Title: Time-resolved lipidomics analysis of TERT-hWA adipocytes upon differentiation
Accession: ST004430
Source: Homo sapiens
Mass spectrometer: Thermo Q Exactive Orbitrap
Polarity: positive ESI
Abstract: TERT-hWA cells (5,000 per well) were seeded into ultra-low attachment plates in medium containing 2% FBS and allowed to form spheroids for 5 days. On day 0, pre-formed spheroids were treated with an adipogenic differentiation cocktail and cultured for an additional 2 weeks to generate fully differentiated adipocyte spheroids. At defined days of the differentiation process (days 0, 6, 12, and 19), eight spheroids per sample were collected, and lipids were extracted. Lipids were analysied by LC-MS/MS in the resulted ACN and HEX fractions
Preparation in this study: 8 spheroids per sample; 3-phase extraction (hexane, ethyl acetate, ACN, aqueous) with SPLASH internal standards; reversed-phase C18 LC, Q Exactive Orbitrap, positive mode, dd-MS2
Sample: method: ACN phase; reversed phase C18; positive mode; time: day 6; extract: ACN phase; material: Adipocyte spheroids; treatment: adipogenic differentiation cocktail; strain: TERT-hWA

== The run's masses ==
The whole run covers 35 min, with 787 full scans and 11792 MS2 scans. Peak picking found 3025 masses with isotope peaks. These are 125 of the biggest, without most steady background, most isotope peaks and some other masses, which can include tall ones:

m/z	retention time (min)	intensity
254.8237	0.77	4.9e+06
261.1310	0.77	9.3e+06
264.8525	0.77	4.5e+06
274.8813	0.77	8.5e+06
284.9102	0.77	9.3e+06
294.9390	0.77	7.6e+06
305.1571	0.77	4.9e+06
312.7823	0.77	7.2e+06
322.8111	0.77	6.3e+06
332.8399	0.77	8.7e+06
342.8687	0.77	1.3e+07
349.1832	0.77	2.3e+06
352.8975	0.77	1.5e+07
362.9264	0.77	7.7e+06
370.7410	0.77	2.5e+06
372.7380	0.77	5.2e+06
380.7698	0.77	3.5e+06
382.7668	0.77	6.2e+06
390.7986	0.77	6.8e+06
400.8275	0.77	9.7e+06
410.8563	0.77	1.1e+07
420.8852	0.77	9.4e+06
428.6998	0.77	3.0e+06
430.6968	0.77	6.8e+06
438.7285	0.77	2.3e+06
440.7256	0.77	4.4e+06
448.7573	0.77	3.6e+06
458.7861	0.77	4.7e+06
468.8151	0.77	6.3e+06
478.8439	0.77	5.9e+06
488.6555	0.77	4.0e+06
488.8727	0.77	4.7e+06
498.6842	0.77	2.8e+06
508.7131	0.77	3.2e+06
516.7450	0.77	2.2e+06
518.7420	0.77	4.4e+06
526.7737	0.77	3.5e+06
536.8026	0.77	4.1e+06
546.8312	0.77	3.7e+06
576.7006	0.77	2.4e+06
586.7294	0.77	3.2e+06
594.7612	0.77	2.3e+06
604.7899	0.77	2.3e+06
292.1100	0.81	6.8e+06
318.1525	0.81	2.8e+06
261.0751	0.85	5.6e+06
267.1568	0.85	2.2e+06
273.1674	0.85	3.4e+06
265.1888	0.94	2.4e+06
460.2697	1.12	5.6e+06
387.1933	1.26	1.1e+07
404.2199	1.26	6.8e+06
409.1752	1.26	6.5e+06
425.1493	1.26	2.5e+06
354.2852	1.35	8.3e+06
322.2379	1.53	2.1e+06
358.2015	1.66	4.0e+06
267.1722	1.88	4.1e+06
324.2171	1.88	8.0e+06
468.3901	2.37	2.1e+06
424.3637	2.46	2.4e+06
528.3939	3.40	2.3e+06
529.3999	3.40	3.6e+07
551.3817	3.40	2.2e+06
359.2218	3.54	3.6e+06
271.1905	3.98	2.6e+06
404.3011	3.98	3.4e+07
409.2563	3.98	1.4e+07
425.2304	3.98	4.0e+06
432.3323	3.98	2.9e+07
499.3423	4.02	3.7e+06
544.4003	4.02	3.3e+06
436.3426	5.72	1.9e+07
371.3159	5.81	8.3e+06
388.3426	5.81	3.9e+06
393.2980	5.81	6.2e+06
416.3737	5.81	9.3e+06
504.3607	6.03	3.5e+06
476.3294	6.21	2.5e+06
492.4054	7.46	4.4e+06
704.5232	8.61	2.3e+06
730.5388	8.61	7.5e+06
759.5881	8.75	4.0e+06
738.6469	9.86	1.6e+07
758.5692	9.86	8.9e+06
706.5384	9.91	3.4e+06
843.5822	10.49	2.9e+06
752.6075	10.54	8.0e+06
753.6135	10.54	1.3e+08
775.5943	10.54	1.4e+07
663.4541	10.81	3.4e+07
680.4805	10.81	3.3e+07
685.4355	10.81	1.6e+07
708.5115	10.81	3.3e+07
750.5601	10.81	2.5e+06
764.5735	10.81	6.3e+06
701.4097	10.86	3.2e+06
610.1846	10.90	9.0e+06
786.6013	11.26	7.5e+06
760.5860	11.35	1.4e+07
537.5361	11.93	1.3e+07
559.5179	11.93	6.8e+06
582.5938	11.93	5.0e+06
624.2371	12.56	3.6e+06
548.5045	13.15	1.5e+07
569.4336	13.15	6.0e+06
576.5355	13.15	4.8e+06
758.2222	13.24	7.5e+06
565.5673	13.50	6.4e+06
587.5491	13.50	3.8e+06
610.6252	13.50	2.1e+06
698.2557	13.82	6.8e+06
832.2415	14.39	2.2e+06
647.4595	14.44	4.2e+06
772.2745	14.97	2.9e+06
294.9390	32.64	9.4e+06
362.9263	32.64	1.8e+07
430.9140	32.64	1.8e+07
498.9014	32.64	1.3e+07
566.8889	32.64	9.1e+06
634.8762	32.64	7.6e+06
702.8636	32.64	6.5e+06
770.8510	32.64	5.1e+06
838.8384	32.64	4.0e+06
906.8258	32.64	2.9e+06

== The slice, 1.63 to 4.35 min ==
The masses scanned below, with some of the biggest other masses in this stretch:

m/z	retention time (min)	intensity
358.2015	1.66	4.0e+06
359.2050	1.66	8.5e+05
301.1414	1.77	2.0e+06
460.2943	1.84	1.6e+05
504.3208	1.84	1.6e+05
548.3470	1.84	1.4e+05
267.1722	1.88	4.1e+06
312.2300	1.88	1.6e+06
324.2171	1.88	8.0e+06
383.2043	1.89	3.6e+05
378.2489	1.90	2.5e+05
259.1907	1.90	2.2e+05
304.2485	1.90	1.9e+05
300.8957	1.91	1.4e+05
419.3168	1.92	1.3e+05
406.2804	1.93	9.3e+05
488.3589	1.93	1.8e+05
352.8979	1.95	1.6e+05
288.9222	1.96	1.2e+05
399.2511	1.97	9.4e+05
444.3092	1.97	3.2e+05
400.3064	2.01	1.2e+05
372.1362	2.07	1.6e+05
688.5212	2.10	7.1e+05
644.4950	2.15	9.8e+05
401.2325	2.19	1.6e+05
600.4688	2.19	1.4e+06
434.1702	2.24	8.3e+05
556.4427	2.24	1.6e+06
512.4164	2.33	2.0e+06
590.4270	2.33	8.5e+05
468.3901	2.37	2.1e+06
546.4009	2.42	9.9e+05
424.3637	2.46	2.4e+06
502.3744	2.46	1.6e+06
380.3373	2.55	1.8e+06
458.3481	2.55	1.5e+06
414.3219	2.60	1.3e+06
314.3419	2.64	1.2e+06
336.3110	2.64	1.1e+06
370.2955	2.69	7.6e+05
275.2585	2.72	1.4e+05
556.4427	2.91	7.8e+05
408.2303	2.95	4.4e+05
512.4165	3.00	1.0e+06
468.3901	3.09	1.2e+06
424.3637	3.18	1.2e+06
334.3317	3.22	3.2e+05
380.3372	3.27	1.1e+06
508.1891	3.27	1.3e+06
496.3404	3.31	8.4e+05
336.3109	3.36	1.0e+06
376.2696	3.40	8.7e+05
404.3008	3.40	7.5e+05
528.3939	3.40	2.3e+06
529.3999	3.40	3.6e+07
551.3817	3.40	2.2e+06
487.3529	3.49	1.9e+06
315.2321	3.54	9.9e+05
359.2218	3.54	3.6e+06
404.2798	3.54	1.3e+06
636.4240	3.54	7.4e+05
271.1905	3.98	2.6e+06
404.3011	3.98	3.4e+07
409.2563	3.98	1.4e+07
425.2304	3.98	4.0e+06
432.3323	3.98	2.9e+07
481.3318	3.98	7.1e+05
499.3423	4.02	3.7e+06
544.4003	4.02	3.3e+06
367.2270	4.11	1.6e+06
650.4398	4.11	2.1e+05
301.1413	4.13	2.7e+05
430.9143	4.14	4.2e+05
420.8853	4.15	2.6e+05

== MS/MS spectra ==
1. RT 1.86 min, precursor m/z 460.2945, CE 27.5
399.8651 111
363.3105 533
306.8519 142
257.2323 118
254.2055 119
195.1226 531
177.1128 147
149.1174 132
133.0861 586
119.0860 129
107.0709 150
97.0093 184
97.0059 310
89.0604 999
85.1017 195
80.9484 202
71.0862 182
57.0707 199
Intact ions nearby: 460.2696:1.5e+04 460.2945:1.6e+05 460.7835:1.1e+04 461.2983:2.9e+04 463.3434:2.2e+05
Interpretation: Ion formula probably C20H46NO8S+. Estimated probability 0.58.
Assigned peaks:
m/z 57.0707 C4H9+
m/z 71.0862 C5H11+
m/z 85.1017 C6H13+
m/z 89.0604 C4H9O2+
m/z 107.0709 C4H11O3+
m/z 119.0860 C9H11+
m/z 133.0861 C6H13O3+
m/z 149.1174 C7H17O3+
m/z 177.1128 C8H17O4+
m/z 195.1226 C8H19O5+
m/z 363.3105 C20H43O5+ (loss of H3NO3S)
Candidates for C20H42O8S [M+NH4]+, with the chance of each:
CCCCCCCCCCCCOCCOCCOCCOCCOS(=O)(=O)O: 44%
none of these: 56%

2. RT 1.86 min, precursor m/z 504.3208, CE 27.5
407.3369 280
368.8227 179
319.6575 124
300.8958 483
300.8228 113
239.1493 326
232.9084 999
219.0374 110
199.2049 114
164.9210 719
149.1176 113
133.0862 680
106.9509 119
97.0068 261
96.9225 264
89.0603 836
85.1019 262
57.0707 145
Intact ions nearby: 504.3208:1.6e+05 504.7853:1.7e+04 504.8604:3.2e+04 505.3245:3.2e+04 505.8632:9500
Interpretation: Ion formula probably C22H50NO9S+. Much of the strong signal is not assigned to this ion.

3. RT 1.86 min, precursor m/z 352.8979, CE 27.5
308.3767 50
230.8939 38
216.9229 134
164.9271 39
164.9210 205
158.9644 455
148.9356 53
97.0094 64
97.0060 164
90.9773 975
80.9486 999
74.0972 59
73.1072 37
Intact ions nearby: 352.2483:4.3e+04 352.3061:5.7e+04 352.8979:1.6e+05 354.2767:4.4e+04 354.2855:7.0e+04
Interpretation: Reads as inorganic or metal-containing ion. Estimated probability 0.80.

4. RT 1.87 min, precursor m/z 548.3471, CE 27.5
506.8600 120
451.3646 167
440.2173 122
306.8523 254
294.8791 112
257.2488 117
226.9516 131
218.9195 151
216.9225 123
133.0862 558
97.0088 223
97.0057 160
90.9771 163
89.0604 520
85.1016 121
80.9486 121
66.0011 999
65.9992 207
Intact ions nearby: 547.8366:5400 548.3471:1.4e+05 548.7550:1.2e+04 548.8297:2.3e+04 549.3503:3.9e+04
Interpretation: Tentatively CCCCCCCCCCCCOCCOCCOCCOCCOCCOCCOS(=O)(=O)O or a related isomer (C24H50O10S, [M+NH4]+). A better scan would help confirm this. Estimated probability 0.59.
Assigned peaks:
m/z 85.1016 C6H13+
m/z 89.0604 C4H9O2+
m/z 133.0862 C6H13O3+
m/z 257.2488 C16H33O2+
m/z 451.3646 C24H51O7+ (loss of H3NO3S)

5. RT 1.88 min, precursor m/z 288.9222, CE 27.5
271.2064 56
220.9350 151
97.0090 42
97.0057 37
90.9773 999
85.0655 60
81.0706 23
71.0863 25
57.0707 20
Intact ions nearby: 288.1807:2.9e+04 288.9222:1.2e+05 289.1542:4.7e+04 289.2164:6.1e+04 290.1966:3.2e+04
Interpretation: Reads as inorganic or metal-containing ion. A better scan would help confirm this. Estimated probability 0.78. The spectrum may be mixed.

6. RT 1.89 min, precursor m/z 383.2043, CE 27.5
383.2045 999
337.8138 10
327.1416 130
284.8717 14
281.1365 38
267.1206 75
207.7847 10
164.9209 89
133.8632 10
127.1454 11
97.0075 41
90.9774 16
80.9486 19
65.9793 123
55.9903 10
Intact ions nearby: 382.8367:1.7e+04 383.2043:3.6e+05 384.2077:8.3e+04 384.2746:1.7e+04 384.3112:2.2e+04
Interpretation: Ion formula C18H32NaO7+; adduct and structure open. A better scan would help confirm this.

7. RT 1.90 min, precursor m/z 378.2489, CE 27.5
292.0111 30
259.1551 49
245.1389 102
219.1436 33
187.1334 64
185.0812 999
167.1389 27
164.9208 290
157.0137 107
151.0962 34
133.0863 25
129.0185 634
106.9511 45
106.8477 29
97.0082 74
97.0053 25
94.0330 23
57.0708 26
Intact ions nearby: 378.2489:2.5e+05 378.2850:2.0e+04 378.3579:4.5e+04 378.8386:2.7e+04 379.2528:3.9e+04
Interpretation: [M+NH4]+ of C18H32O7, probably Tributyl citrate, CCCCOC(=O)CC(O)(CC(=O)OCCCC)C(=O)OCCCC. Estimated probability 0.71.
Assigned peaks:
m/z 129.0185 C5H5O4+
m/z 157.0137 C6H5O5+
m/z 185.0812 C9H13O4+
m/z 187.1334 C10H19O3+
m/z 245.1389 C12H21O5+ from *C(O)(CC(=O)OCCCC)C(=O)OCCCC
m/z 259.1551 C13H23O5+
Candidates for C18H32O7 [M+NH4]+, with the chance of each:
Tributyl citrate, CCCCOC(=O)CC(O)(CC(=O)OCCCC)C(=O)OCCCC: 71%
tris(2-methylpropyl) 2-hydroxypropane-1,2,3-tricarboxylate, CC(C)COC(=O)CC(O)(CC(=O)OCC(C)C)C(=O)OCC(C)C: 5%
dibutyl 2-(1-butylperoxyethenyl)-2-hydroxybutanedioate, C=C(OOCCCC)C(O)(CC(=O)OCCCC)C(=O)OCCCC: 3%
none of these: 21%

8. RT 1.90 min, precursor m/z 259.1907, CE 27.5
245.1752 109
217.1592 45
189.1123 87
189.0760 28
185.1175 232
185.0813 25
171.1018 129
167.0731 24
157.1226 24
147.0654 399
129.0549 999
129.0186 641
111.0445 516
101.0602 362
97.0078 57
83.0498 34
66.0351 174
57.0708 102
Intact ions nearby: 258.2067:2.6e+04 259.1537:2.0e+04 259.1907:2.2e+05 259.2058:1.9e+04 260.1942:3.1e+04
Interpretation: Ion C14H27O4+, likely [M+H]+ of C14H26O4; structure open. Estimated probability 1.00. Likely class: Fatty Acyls.
Assigned peaks:
m/z 57.0708 C4H9+
m/z 101.0602 C5H9O2+
m/z 111.0445 C6H7O2+
m/z 129.0549 C6H9O3+
m/z 147.0654 C6H11O4+
m/z 171.1018 C9H15O3+ (loss of C5H12O)
m/z 185.1175 C10H17O3+ (loss of C4H10O)
m/z 189.1123 C9H17O4+ (loss of C5H10)
m/z 245.1752 C13H25O4+ (loss of CH2)

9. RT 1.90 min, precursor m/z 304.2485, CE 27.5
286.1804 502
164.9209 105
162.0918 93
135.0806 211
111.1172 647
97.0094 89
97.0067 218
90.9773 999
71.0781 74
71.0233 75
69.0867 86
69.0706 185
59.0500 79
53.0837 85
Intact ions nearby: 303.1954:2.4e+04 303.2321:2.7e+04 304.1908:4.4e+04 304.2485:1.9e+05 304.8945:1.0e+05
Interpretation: Ion formula C16H34NO4+; adduct and structure open. A better scan would help confirm this.

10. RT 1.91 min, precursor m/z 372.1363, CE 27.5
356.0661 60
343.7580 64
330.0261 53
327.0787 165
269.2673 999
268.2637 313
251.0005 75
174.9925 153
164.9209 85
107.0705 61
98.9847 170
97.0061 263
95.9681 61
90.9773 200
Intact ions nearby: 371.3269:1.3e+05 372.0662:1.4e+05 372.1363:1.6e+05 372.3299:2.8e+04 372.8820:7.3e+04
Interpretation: Low-mass fragments fit 107.0705 C4H11O3+. Formula: undetermined. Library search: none. The spectrum may be mixed.

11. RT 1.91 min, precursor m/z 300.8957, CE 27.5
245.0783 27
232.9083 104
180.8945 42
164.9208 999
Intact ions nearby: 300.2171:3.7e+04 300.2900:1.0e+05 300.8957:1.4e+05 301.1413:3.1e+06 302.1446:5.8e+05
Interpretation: Reads as inorganic or metal-containing ion. Estimated probability 0.80. The spectrum may be mixed.

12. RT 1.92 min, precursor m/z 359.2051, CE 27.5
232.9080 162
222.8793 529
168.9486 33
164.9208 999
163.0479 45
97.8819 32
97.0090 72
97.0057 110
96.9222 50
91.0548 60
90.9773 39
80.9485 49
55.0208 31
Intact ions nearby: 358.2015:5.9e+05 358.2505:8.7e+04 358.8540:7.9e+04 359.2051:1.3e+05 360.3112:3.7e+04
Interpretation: Ion formula probably C21H28NO4+. The selected precursor is its M+1 isotope peak. The spectrum may be mixed.

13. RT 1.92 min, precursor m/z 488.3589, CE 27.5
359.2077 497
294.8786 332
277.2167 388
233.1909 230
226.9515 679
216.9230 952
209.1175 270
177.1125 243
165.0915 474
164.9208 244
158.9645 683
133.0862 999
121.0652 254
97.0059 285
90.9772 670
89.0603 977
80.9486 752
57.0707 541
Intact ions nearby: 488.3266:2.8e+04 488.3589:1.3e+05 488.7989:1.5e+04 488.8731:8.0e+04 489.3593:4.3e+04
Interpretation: [M+NH4]+ of C26H46O7, probably CC(C)(C)CC(C)(C)c1ccc(OCCOCCOCCOCCOCCOCCO)cc1. Much of the strong signal is not assigned to this ion.

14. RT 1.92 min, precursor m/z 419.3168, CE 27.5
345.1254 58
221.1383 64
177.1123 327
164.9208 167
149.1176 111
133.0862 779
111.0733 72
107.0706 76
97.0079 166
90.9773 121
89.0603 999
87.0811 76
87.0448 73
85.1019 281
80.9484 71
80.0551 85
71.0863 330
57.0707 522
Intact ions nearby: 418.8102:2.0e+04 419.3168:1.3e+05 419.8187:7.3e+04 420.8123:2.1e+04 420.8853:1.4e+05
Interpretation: Reads as multiply charged ion. This ion alone may not settle the call. Estimated probability 0.90.

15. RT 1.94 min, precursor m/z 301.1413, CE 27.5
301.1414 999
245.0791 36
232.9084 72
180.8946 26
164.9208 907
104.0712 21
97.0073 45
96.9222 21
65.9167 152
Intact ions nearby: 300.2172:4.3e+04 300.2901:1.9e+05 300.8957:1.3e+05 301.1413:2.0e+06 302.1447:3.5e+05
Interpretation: Ion formula C16H22NaO4+; adduct and structure open. This ion alone may not settle the call.

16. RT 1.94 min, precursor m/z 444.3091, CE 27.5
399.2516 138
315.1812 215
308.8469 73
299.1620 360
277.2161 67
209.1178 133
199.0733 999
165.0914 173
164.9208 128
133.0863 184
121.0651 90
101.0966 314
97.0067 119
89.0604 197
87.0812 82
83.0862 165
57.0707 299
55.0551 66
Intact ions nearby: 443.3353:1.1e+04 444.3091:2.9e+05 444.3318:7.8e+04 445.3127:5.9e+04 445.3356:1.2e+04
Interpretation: Ion formula probably C20H47NO7P+. A better scan would help confirm this. Estimated probability 0.86.
Assigned peaks:
m/z 55.0551 C4H7+
m/z 57.0707 C4H9+
m/z 83.0862 C6H11+
m/z 87.0812 C5H11O+
m/z 89.0604 C4H9O2+
m/z 101.0966 C6H13O+
m/z 121.0651 C8H9O+
m/z 133.0863 C6H13O3+
m/z 165.0914 C10H13O2+
m/z 199.0733 C6H16O5P+
m/z 209.1178 C12H17O3+
m/z 277.2161 C18H29O2+
m/z 299.1620 C12H28O6P+
m/z 399.2516 C18H40O7P+ (loss of C2H7N)

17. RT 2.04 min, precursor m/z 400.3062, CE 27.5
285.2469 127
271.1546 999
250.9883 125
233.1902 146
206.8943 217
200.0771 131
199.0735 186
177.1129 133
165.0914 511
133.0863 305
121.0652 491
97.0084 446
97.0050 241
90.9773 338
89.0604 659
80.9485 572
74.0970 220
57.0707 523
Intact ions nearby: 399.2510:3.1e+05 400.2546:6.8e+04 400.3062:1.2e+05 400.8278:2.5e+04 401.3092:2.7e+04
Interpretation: Ion formula C22H42NO5+; adduct and structure open. Estimated probability 1.00.
Assigned peaks:
m/z 57.0707 C4H9+
m/z 121.0652 C8H9O+
m/z 165.0914 C10H13O2+
m/z 271.1546 C14H23O5+

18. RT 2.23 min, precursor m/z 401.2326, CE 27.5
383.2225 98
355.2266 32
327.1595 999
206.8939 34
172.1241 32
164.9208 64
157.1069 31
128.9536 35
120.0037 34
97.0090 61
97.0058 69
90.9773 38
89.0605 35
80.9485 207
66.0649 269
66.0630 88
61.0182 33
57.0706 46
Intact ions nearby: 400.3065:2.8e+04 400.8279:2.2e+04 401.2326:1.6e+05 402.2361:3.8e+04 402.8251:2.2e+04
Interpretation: Ion C24H33O5+, likely [M+H]+ of C24H32O5; structure open. Estimated probability 0.91.
Assigned peaks:
m/z 57.0706 C4H9+
m/z 327.1595 C20H23O4+ (loss of C4H10O)
m/z 383.2225 C24H31O4+ (loss of H2O)

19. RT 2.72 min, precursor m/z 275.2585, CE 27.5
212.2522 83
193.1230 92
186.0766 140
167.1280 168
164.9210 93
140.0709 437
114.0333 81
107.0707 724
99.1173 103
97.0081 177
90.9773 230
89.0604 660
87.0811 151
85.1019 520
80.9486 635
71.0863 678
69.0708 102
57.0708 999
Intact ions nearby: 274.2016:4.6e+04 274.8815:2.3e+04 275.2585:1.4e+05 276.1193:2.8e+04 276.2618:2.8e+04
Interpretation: Ion C16H35O3+, likely [M+H]+ of C16H34O3; structure open. Estimated probability 0.90.
Assigned peaks:
m/z 57.0708 C4H9+
m/z 69.0708 C5H9+
m/z 71.0863 C5H11+
m/z 85.1019 C6H13+
m/z 87.0811 C5H11O+
m/z 99.1173 C7H15+
m/z 107.0707 C4H11O3+
Candidates for C16H34O3 [M+H]+, with the chance of each:
2-(2-dodecoxyethoxy)ethanol, CCCCCCCCCCCCOCCOCCO: 34%
2-[2-(9-methylundecoxy)ethoxy]ethanol, CCC(C)CCCCCCCCOCCOCCO: 3%
none of these: 63%

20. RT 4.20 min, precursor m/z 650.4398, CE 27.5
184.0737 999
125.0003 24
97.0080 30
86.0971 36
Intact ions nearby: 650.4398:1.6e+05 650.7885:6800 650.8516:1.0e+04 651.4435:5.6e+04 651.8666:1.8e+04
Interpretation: A weak lead: PC 25:1;O, C33H65NO9P, [M]+. Estimated probability 0.67.
Assigned peaks:
m/z 184.0737 C5H15NO4P+

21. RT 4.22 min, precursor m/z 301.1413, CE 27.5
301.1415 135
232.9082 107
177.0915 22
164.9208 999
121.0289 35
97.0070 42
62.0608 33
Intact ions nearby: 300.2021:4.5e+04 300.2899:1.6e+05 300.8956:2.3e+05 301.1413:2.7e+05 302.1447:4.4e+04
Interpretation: Ion formula C16H22NaO4+; adduct and structure open. This ion alone may not settle the call. Much of the strong signal is not assigned to this ion. The spectrum may be mixed.

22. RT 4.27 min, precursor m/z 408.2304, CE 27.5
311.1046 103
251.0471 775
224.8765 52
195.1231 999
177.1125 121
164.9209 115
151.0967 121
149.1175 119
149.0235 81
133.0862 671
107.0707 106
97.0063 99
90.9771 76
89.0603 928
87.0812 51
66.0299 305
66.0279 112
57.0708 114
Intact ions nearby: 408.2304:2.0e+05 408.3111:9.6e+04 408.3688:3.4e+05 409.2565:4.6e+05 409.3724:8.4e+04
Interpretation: Low-mass fragments fit 151.0967 C6H15O4+, 149.1175 C7H17O3+, 133.0862 C6H13O3+, 107.0707 C4H11O3+, 89.0603 C4H9O2+. Formula: undetermined. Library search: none. The spectrum may be mixed.

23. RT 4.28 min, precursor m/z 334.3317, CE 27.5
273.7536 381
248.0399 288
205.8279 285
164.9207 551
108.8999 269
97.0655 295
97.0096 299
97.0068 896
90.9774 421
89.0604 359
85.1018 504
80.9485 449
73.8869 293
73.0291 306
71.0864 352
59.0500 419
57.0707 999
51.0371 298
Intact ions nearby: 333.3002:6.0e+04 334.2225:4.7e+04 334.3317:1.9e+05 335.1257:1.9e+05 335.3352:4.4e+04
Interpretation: Ion formula probably C19H44NO3+. Much of the strong signal is not assigned to this ion.

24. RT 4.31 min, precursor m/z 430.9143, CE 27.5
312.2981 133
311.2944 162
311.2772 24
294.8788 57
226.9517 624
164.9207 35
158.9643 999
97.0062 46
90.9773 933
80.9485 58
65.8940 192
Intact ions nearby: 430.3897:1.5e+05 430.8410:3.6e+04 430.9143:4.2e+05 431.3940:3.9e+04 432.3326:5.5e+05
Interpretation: Reads as salt cluster ion. Estimated probability 0.84.

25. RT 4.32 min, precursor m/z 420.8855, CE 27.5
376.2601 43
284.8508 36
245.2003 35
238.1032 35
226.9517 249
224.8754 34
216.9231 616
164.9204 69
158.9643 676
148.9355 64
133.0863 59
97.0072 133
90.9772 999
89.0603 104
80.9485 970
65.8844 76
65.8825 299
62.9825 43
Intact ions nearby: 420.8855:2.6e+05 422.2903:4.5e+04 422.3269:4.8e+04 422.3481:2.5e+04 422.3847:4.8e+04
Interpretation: Reads as inorganic or metal-containing ion. Estimated probability 0.80.

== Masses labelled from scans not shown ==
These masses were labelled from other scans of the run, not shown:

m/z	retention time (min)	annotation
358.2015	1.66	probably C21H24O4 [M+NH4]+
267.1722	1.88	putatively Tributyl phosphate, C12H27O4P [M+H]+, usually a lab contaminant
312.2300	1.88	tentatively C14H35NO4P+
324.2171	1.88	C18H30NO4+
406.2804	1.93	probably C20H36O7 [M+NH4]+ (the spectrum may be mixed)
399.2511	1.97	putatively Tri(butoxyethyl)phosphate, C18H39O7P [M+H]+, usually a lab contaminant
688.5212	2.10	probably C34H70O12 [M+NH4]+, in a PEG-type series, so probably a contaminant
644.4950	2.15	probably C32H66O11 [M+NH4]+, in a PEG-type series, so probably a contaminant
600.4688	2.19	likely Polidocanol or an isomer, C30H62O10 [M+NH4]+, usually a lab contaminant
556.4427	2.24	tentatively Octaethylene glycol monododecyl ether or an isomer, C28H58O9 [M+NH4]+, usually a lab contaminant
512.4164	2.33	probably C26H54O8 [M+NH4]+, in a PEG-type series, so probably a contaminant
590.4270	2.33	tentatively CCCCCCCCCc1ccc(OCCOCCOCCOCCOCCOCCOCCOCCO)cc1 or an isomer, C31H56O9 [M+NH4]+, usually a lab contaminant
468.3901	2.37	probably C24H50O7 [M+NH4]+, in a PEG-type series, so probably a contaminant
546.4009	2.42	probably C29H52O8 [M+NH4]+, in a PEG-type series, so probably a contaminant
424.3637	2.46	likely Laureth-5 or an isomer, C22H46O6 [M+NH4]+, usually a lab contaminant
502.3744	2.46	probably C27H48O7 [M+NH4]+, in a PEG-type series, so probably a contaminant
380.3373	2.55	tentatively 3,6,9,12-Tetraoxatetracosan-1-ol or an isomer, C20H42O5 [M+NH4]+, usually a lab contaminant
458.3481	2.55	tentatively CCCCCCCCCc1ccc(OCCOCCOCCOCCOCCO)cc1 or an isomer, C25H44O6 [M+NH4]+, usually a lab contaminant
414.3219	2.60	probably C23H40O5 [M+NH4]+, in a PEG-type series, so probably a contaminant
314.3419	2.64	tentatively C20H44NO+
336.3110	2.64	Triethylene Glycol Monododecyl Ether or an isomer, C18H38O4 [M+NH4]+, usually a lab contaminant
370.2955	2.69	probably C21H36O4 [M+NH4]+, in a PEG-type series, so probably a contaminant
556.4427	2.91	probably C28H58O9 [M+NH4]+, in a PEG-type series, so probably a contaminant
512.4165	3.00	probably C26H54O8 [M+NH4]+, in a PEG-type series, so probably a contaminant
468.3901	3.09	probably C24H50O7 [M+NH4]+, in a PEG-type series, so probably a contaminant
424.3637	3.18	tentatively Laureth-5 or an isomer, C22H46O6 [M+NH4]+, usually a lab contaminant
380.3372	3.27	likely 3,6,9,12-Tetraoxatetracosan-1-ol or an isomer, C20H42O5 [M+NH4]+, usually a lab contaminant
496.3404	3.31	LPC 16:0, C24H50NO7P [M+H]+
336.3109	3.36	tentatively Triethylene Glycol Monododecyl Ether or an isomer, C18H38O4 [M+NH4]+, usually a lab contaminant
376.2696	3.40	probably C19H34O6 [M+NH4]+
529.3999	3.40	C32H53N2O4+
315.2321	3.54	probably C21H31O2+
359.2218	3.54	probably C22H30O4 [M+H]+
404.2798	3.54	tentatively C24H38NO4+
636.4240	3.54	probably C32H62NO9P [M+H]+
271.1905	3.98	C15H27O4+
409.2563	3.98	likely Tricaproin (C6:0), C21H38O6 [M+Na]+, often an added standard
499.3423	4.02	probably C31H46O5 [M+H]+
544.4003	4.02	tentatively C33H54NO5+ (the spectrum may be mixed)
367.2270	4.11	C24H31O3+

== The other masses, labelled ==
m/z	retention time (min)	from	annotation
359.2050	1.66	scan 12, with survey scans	probably an isotope peak of 358.2015
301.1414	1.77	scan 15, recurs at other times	probably C16H22NaO4+ (perhaps background, or a peak's tail)
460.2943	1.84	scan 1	tentatively C20H46NO8S+
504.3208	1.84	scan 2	tentatively C22H50NO9S+ (the spectrum may be mixed)
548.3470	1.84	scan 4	tentatively CCCCCCCCCCCCOCCOCCOCCOCCOCCOCCOS(=O)(=O)O or an isomer, C24H50O10S [M+NH4]+, usually a lab contaminant
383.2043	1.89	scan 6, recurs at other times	probably C18H32NaO7+ (perhaps background, or a peak's tail)
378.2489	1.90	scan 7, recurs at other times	likely Tributyl citrate, C18H32O7 [M+NH4]+, usually a lab contaminant (perhaps background, or a peak's tail)
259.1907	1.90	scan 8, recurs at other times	probably C14H26O4 [M+H]+ (perhaps background, or a peak's tail)
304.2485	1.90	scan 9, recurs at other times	probably C16H34NO4+ (perhaps background, or a peak's tail)
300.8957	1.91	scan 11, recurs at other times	probably an inorganic or metal-containing ion (perhaps background, or a peak's tail)
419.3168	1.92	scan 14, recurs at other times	probably a multiply charged ion (perhaps background, or a peak's tail)
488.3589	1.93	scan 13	likely CC(C)(C)CC(C)(C)c1ccc(OCCOCCOCCOCCOCCOCCO)cc1, C26H46O7 [M+NH4]+ (the spectrum may be mixed), usually a lab contaminant
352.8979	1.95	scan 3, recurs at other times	probably an inorganic or metal-containing ion (perhaps background, or a peak's tail)
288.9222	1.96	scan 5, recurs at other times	probably an inorganic or metal-containing ion (perhaps background, or a peak's tail)
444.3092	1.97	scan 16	tentatively C20H47NO7P+
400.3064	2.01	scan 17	C22H42NO5+, in a PEG-type series, so probably a contaminant
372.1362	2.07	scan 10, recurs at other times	unassigned (perhaps background, or a peak's tail)
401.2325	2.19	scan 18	probably C24H32O5 [M+H]+
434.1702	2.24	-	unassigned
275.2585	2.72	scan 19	probably C16H34O3 [M+H]+
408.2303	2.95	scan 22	unassigned
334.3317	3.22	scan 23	tentatively C19H44NO3+ (the spectrum may be mixed)
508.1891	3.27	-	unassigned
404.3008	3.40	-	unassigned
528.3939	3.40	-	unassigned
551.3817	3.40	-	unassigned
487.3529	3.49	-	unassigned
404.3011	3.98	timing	probably [M+NH4]+ of the molecule that gives 409.2563 (likely Tricaproin (C6:0)), often an added standard
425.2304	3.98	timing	probably [M+K]+ of the molecule that gives 409.2563 (likely Tricaproin (C6:0)), often an added standard
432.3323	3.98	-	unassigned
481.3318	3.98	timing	probably [M+H-H2O]+ of the molecule that gives 499.3423 (C31H46O5)
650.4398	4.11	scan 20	tentatively PC 25:1;O, C33H65NO9P [M]+
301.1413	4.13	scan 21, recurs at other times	probably C16H22NaO4+ (the spectrum may be mixed) (perhaps background, or a peak's tail)
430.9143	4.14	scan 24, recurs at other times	probably a salt cluster ion (perhaps background, or a peak's tail)
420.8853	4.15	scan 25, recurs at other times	probably an inorganic or metal-containing ion (perhaps background, or a peak's tail)

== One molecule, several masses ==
- At 3.98 min, 3 masses probably come from one molecule, likely Tricaproin (C6:0) (C21H38O6), often an added standard: 409.2563 [M+Na]+, 404.3011 [M+NH4]+ and 425.2304 [M+K]+.
- At 4.02 min, 2 masses probably come from one molecule, C31H46O5: 499.3423 [M+H]+ and 481.3318 [M+H-H2O]+.